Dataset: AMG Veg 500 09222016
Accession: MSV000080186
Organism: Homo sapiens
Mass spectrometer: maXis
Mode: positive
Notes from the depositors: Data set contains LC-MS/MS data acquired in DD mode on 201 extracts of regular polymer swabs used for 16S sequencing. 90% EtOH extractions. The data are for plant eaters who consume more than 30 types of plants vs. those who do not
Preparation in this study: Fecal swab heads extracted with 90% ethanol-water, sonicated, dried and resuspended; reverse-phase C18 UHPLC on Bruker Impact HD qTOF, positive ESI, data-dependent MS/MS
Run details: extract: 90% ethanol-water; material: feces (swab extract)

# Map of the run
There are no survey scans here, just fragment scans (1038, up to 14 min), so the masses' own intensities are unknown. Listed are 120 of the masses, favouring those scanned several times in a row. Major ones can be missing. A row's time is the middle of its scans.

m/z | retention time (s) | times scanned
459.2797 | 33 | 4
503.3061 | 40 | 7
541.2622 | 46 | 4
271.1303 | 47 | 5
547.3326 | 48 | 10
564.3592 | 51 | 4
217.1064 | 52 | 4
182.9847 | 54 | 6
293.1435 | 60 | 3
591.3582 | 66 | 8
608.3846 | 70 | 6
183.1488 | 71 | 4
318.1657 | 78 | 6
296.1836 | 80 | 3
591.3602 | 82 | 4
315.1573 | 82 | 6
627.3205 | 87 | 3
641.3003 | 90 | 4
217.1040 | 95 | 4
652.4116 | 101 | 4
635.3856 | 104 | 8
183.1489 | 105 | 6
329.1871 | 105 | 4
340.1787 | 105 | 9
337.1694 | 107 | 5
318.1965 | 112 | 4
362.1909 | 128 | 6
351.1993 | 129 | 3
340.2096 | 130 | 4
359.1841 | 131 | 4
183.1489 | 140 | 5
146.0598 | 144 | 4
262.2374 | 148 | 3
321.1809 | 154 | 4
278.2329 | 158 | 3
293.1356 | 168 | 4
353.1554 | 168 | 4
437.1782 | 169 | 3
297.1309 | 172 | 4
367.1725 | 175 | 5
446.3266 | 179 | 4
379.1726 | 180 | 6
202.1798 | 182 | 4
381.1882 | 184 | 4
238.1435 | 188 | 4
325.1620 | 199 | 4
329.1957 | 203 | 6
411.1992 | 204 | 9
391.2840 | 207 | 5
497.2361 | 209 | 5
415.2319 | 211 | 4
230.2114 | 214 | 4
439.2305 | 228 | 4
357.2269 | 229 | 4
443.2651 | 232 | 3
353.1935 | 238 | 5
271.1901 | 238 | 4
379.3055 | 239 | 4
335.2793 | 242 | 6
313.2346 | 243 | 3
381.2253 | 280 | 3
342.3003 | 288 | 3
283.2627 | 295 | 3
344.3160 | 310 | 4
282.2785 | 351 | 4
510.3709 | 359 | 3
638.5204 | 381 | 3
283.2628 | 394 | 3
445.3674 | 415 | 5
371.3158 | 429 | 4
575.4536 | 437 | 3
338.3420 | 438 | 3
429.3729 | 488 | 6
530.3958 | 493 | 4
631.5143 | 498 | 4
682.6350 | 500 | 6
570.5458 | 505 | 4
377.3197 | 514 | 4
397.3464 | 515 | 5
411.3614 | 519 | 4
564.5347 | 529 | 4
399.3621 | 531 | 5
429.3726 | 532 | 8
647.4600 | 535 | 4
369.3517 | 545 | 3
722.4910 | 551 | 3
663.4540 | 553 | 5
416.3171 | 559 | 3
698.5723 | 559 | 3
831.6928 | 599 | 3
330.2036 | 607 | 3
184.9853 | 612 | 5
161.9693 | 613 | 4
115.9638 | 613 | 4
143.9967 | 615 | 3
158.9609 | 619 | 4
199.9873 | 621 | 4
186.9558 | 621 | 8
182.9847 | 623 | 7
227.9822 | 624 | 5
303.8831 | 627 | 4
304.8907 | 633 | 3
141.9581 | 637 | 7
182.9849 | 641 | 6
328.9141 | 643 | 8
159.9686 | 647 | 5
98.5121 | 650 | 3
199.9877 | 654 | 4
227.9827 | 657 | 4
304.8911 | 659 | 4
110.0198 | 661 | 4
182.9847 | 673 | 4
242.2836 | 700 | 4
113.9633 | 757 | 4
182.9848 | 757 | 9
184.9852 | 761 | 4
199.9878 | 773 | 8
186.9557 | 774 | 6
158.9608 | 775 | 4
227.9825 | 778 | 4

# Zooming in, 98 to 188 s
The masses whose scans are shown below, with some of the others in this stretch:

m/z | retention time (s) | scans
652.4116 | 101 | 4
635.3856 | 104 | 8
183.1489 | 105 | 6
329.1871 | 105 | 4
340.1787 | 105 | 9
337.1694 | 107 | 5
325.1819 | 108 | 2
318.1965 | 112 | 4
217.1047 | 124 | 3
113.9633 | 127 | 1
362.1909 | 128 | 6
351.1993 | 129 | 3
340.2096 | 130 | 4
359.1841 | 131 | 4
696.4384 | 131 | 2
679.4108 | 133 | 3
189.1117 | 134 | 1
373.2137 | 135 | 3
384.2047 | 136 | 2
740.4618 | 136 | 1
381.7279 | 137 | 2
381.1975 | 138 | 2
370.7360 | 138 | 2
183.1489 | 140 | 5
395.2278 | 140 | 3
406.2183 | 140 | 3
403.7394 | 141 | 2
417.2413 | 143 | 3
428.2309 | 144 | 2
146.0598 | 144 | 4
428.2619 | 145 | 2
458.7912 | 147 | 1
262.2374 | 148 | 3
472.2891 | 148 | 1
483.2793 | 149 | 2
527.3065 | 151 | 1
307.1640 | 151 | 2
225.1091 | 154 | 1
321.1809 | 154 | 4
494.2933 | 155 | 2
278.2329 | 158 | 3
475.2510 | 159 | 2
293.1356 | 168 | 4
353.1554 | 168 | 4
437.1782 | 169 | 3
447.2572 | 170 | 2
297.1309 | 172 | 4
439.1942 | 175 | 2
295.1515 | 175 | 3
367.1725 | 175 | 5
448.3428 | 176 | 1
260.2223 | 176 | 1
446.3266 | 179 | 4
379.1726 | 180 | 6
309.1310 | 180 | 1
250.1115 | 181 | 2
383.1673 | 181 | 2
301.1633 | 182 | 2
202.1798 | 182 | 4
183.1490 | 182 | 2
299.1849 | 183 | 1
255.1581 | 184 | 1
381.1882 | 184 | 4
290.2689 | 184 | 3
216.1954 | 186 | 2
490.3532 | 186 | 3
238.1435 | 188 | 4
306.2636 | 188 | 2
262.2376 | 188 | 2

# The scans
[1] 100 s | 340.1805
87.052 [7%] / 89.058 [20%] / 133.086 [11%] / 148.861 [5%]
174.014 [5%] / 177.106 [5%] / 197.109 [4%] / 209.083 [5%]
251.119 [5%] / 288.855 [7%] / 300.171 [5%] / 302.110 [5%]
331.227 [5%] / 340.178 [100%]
Low-mass fragments fit 133.086 C6H13O3+. Commonly read as 133.086 (polyethylene glycol unit), though other structures fit. No confident formula. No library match.

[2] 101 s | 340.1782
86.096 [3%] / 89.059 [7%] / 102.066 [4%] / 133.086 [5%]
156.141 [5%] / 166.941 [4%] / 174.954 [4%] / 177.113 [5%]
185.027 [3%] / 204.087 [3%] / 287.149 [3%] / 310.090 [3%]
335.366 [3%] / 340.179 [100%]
Low-mass fragments fit 133.086 C6H13O3+, 89.059 C4H9O2+, 86.096 C5H12N+. Commonly read as 133.086 (polyethylene glycol unit), 89.059 (polyethylene glycol unit), 86.096 (leucine or isoleucine immonium), though other structures fit. No confident formula. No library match.

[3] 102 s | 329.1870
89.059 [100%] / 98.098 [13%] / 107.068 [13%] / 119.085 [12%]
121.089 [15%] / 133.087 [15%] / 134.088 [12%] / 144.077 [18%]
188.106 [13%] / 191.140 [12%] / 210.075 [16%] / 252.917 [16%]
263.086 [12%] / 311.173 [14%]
Low-mass fragments fit 119.085 C9H11+, 89.059 C4H9O2+. Commonly read as 89.059 (polyethylene glycol unit), though other structures fit. No confident formula. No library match.

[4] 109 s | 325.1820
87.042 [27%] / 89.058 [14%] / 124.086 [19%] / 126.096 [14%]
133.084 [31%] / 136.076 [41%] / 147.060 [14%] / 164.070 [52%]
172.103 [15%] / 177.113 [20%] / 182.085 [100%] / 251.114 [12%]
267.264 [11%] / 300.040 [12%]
No confident formula. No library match.

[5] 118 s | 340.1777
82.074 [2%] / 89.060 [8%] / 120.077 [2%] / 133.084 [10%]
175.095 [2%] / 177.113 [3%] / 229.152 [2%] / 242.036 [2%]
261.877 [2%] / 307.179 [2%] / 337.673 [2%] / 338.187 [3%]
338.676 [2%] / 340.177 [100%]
No confident formula. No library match.

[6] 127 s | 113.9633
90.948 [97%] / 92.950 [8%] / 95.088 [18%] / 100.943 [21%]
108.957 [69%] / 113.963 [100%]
Likely inorganic or metal-containing ion. (p = 0.65)

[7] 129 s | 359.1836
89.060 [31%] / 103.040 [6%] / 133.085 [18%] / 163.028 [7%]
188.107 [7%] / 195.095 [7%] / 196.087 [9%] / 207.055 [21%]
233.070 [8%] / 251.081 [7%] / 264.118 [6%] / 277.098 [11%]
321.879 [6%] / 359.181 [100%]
Ion formula probably C21H27O5+. This scan alone may not settle the call.

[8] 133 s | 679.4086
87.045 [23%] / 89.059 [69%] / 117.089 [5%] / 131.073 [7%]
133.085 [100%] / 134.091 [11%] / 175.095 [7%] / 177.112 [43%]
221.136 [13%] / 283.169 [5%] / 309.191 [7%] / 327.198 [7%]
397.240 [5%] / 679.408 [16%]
Composition C30H63O16+; not identified further. (p = 0.98). Class: Organooxygen compounds.
Peak formulas, by exact mass: 679.408: C30H63O16+ precursor; 397.240: C18H37O9+; 327.198: C14H31O8+; 309.191: C14H29O7+; 283.169: C19H23O2+; 221.136: C10H21O5+; 177.112: C8H17O4+; 175.095: C8H15O4+; 133.085: C6H13O3+; 89.059: C4H9O2+

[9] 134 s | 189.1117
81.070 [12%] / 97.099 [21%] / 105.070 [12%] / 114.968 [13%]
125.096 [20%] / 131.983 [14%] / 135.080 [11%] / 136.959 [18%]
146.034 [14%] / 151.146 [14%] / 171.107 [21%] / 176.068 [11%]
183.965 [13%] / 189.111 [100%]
C9H17O4+; most likely C9H16O4 as [M+H]+. No structure assigned.

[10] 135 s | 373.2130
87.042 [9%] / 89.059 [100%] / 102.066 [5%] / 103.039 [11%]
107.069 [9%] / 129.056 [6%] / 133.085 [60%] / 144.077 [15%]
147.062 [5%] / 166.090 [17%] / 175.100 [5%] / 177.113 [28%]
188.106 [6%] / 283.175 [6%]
Likely magnesium adduct ion: MgC11H33N4O8+. (p = 0.58)

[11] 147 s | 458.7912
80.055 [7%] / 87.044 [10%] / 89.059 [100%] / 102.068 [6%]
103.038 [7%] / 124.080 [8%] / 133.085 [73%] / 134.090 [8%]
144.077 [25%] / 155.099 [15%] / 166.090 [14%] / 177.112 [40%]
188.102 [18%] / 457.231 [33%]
Low-mass fragments fit 103.038 C4H7O3+, 89.059 C4H9O2+, 87.044 C4H7O2+. Commonly read as 89.059 (polyethylene glycol unit), though other structures fit. No confident formula. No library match.

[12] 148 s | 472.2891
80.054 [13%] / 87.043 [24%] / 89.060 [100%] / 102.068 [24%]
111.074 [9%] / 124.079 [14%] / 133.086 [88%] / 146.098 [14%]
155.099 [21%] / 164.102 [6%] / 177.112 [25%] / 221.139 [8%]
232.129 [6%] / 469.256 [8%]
Low-mass fragments fit 133.086 C6H13O3+, 89.060 C4H9O2+, 87.043 C4H7O2+. Commonly read as 133.086 (polyethylene glycol unit), 89.060 (polyethylene glycol unit), though other structures fit. No confident formula. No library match.

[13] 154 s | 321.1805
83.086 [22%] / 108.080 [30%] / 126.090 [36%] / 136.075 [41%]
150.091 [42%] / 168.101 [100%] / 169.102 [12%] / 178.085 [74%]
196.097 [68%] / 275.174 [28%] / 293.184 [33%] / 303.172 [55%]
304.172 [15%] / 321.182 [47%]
C17H25N2O4+; most likely C17H24N2O4 as [M+H]+. No structure assigned. (p = 0.90).
Peak formulas, by exact mass: 321.182: C17H25N2O4+ precursor; 293.184: C16H25N2O3+ loss of CO; 275.174: C16H23N2O2+ loss of CH2O2; 178.085: C10H12NO2+; 168.101: C9H14NO2+; 150.091: C9H12NO+; 136.075: C8H10NO+; 126.090: C7H12NO+; 108.080: C7H10N+; 83.086: C6H11+

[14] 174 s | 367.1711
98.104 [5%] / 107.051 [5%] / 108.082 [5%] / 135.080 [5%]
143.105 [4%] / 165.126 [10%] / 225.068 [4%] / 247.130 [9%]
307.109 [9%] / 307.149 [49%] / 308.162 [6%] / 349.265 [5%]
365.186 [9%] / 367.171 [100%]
Ion formula probably C17H28NaO7+. This scan alone may not settle the call. (p = 0.78).
Peak formulas, by exact mass: 367.171: C17H28NaO7+ precursor; 308.162: C17H24O5+•; 307.149: C15H24NaO5+ loss of C2H4O2; 247.130: C13H20NaO3+; 135.080: C9H11O+

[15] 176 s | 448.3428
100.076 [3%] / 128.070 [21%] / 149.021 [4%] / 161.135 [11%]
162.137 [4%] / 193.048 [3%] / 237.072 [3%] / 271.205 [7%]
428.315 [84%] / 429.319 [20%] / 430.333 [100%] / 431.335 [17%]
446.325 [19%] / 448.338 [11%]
Composition C27H46NO4+; not identified further.

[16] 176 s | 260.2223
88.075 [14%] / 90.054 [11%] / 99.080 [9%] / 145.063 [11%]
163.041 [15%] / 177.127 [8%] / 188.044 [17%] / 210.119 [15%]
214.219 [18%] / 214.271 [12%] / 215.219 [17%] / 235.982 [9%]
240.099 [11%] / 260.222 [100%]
Composition C14H30NO3+; not identified further. This scan alone may not settle the call.

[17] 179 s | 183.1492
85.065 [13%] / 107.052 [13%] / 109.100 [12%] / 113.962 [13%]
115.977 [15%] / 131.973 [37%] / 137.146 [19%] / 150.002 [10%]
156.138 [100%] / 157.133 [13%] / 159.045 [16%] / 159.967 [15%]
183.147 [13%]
C10H19N2O+; most likely C10H18N2O as [M+H]+. No structure assigned. (p = 0.74).
Peak formulas, by exact mass: 183.147: C10H19N2O+ precursor; 157.133: C8H17N2O+ loss of C2H2; 156.138: C9H18NO+ loss of HCN; 109.100: C8H13+ loss of C2H6N2O; 85.065: C5H9O+ loss of C5H10N2

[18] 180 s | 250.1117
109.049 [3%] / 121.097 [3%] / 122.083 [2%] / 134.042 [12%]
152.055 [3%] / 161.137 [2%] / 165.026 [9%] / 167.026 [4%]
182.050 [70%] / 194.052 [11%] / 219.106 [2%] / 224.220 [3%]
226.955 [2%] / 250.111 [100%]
Ion formula probably C11H16N5S+. This scan alone may not settle the call. (p = 0.67).
Structure candidates for C11H15N5S [M+H]+, most likely first: N-(3-methylbut-2-enyl)-2-methylsulfanyl-7H-purin-6-amine, CSc1nc(NCC=C(C)C)c2[nH]cnc2n1 0.26; not listed 0.74
Peak formulas, by exact mass: 250.111: C11H16N5S+ precursor; 182.050: C6H8N5S+ loss of C5H8; 109.049: C4H5N4+

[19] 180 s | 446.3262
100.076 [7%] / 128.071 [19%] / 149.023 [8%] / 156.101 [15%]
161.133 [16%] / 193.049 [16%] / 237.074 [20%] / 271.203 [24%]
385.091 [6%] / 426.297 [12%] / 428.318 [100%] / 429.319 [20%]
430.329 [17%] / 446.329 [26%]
Composition C27H44NO4+; not identified further.

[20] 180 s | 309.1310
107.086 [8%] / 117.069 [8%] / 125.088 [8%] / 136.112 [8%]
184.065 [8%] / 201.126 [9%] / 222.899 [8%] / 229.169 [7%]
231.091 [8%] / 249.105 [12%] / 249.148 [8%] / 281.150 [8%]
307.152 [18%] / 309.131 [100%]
Ion formula probably C14H22NaO6+.

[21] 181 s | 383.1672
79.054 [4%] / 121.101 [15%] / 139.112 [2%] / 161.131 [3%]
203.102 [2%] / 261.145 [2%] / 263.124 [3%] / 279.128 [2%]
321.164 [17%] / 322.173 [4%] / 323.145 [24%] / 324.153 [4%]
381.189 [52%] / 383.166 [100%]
C17H28NaO8+; most likely C17H28O8 as [M+Na]+. No structure assigned. (p = 0.98). Class: Carboxylic acids and derivatives.
Structure candidates for C17H28O8 [M+Na]+, most likely first: 4,6,8-triacetyloxynonan-2-yl acetate, CC(=O)OC(C)CC(CC(CC(C)OC(C)=O)OC(C)=O)OC(C)=O 0.25; [5-acetyloxy-3,3-bis(2-acetyloxyethyl)pentyl] acetate, CC(=O)OCCC(CCOC(C)=O)(CCOC(C)=O)CCOC(C)=O 0.23; [(2R,3R,4R,5S)-3,4,5-triacetyloxynonan-2-yl] acetate, CCCCC(OC(C)=O)C(OC(C)=O)C(OC(C)=O)C(C)OC(C)=O 0.08; not listed 0.44
Peak formulas, by exact mass: 383.166: C17H28NaO8+ precursor; 323.145: C15H24NaO6+ loss of C2H4O2; 321.164: C16H26NaO5+ loss of CH2O3; 263.124: C13H20NaO4+; 261.145: C14H22NaO3+; 161.131: C12H17+; 139.112: C9H15O+; 121.101: C9H13+; 79.054: C6H7+

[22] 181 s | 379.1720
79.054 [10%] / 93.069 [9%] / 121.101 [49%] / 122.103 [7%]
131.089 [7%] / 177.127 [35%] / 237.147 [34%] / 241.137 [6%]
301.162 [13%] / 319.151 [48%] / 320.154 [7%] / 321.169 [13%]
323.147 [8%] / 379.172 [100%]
C18H28NaO7+; most likely C18H28O7 as [M+Na]+. No structure assigned. (p = 0.96). Class: Carboxylic acids and derivatives.
Peak formulas, by exact mass: 379.172: C18H28NaO7+ precursor; 321.169: C18H25O5+; 319.151: C16H24NaO5+ loss of C2H4O2; 237.147: C14H21O3+; 177.127: C12H17O+; 121.101: C9H13+; 93.069: C7H9+; 79.054: C6H7+

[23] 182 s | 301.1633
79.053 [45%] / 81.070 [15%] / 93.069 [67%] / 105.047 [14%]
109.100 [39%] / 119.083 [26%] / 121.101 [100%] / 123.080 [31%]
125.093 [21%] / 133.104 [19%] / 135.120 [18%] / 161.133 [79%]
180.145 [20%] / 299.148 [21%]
Ion formula probably C15H25O6+. This scan alone may not settle the call.

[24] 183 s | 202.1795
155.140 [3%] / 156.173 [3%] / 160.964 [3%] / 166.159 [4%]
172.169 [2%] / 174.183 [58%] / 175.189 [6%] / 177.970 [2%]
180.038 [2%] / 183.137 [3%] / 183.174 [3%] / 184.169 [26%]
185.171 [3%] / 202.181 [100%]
Composition C11H24NO2+; not identified further. This scan alone may not settle the call.

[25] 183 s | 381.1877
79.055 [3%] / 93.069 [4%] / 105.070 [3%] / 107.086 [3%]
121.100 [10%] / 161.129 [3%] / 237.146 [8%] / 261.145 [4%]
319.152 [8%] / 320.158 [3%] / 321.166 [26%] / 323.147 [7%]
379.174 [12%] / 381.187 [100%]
C18H30NaO7+; most likely C18H30O7 as [M+Na]+. No structure assigned. (p = 0.96).
Structure candidates for C18H30O7 [M+Na]+, most likely first: 2-[6-(2,4-diacetyloxybutyl)-3-methyloxan-2-yl]ethyl acetate, CC(=O)OCCC(CC1CCC(C)C(CCOC(C)=O)O1)OC(C)=O 0.16; not listed 0.84
Peak formulas, by exact mass: 381.187: C18H30NaO7+ precursor; 321.166: C16H26NaO5+ loss of C2H4O2; 261.145: C14H22NaO3+; 121.100: C9H13+; 107.086: C8H11+; 105.070: C8H9+; 93.069: C7H9+

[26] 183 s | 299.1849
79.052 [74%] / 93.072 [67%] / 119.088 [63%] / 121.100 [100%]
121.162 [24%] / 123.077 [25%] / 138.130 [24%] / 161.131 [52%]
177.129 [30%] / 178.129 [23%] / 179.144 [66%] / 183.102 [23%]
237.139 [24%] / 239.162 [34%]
Composition C16H27O5+; not identified further. Much of the strong signal is not assigned to this ion.

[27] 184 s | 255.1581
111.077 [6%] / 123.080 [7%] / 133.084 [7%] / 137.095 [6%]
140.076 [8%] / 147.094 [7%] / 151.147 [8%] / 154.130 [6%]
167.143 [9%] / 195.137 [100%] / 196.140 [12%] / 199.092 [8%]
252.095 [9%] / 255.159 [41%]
Ion formula probably C14H23O4+. (p = 0.59).
Peak formulas, by exact mass: 255.159: C14H23O4+ precursor; 195.137: C12H19O2+ loss of C2H4O2; 167.143: C11H19O+ loss of C3H4O3; 151.147: C11H19+; 137.095: C9H13O+; 123.080: C8H11O+

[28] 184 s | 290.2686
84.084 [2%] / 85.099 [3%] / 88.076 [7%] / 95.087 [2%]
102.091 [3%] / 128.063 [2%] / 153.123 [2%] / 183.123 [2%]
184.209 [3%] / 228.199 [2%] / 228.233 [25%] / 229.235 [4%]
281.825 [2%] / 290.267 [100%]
Ion formula probably C16H36NO3+.

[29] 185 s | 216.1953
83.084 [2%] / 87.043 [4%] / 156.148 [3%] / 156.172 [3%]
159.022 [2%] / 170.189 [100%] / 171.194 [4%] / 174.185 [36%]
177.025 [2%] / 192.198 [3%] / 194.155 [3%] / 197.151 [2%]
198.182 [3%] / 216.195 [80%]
C12H26NO2+; most likely C12H25NO2 as [M+H]+. No structure assigned. (p = 0.80). Class: Carboxylic acids and derivatives.
Peak formulas, by exact mass: 216.195: C12H26NO2+ precursor; 174.185: C10H24NO+ loss of C2H2O; 170.189: C11H24N+ loss of CH2O2

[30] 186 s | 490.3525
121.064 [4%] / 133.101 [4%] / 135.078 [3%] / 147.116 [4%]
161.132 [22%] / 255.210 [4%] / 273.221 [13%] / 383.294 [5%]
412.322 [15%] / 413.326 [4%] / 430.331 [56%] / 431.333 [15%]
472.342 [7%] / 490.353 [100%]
C29H48NO5+; most likely C29H47NO5 as [M+H]+. No structure assigned. (p = 0.93). Class: Steroids and steroid derivatives.
Structure candidates for C29H47NO5 [M+H]+, most likely first: CC(=O)OC1CC(CO)CNC12OC1CC3C4CCC5CC(O)CCC5(C)C4CCC3(C)C1C2C (in silico) 0.15; CC(=O)OC1CCC2(C)C(CCC3C2CCC2(C)C3CC3OC4(NCC(CO)CC4O)C(C)C32)C1 (in silico) 0.03; not listed 0.82
Peak formulas, by exact mass: 490.353: C29H48NO5+ precursor; 472.342: C29H46NO4+ loss of H2O; 430.331: C27H44NO3+ loss of C2H4O2; 383.294: C26H39O2+; 273.221: C19H29O+; 255.210: C19H27+; 161.132: C12H17+; 147.116: C11H15+; 133.101: C10H13+; 121.064: C8H9O+

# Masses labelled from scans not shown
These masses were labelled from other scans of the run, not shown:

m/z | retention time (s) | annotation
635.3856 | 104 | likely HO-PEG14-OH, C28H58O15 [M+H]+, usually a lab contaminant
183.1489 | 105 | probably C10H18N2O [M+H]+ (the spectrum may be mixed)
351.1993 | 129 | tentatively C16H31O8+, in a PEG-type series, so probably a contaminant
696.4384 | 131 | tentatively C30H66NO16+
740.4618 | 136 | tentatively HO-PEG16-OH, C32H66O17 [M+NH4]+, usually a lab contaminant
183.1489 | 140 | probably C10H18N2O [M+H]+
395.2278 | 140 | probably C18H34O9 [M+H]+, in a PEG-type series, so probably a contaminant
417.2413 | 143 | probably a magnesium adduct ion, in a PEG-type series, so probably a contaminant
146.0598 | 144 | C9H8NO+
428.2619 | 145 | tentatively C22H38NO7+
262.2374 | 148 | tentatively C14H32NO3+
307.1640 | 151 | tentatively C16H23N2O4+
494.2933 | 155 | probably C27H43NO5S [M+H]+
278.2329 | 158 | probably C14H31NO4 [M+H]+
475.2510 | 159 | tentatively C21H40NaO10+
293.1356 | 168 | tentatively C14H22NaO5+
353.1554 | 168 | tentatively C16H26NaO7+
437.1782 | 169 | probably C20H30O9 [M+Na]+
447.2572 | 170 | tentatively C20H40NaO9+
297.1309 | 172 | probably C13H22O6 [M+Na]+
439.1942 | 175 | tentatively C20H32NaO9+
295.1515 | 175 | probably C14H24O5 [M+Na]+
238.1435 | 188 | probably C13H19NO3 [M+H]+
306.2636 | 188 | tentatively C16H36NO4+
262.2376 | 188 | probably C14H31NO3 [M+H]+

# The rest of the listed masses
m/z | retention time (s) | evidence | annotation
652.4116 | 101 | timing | probably [M+NH4]+ of the molecule that gives 635.3856 (likely HO-PEG14-OH), usually a lab contaminant
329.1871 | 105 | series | probably an ethoxylated polymer, one of a series 44.026 Da apart in neutral mass
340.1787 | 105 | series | probably an ethoxylated polymer, one of a series 44.026 Da apart in neutral mass
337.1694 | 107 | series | probably an ethoxylated polymer, one of a series 44.026 Da apart in neutral mass
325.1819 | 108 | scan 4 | unlabelled
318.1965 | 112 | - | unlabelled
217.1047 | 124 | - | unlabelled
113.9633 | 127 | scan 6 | probably an inorganic or metal-containing ion
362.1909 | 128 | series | probably an ethoxylated polymer, one of a series 44.026 Da apart in neutral mass
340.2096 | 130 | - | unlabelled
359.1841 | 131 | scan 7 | tentatively C21H27O5+, in a PEG-type series, so probably a contaminant
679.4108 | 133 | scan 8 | C30H63O16+
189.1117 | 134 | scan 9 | probably C9H16O4 [M+H]+
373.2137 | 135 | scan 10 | probably a magnesium adduct ion, in a PEG-type series, so probably a contaminant
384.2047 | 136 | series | probably an ethoxylated polymer, one of a series 44.026 Da apart in neutral mass
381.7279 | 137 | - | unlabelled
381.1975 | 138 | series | probably an ethoxylated polymer, one of a series 44.026 Da apart in neutral mass
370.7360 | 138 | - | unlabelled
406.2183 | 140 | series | probably an ethoxylated polymer, one of a series 44.026 Da apart in neutral mass
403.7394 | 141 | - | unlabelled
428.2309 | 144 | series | probably an ethoxylated polymer, one of a series 44.026 Da apart in neutral mass
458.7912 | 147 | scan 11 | unlabelled
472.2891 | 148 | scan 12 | unlabelled
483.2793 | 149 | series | probably an ethoxylated polymer, one of a series 44.026 Da apart in neutral mass
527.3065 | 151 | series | probably an ethoxylated polymer, one of a series 44.026 Da apart in neutral mass
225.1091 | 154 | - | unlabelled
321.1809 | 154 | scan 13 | probably C17H24N2O4 [M+H]+
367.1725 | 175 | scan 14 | tentatively C17H28NaO7+
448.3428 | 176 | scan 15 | probably C27H46NO4+
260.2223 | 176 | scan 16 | probably C14H30NO3+
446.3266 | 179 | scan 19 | probably C27H44NO4+
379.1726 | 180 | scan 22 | probably C18H28O7 [M+Na]+
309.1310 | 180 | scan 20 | tentatively C14H22NaO6+
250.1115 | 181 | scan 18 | tentatively C11H16N5S+
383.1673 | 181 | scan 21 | probably C17H28O8 [M+Na]+
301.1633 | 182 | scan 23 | tentatively C15H25O6+
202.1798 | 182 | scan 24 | probably C11H24NO2+
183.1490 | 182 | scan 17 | probably C10H18N2O [M+H]+
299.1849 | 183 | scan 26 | probably C16H27O5+ (the spectrum may be mixed)
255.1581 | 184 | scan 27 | tentatively C14H23O4+
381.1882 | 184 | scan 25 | probably C18H30O7 [M+Na]+
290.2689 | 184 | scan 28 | tentatively C16H36NO3+
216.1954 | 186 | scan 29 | probably C12H25NO2 [M+H]+
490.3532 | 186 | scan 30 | probably C29H47NO5 [M+H]+

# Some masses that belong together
- At 104 s, 2 masses probably come from one molecule, likely HO-PEG14-OH (C28H58O15), usually a lab contaminant: 635.3856 [M+H]+ and 652.4116 [M+NH4]+.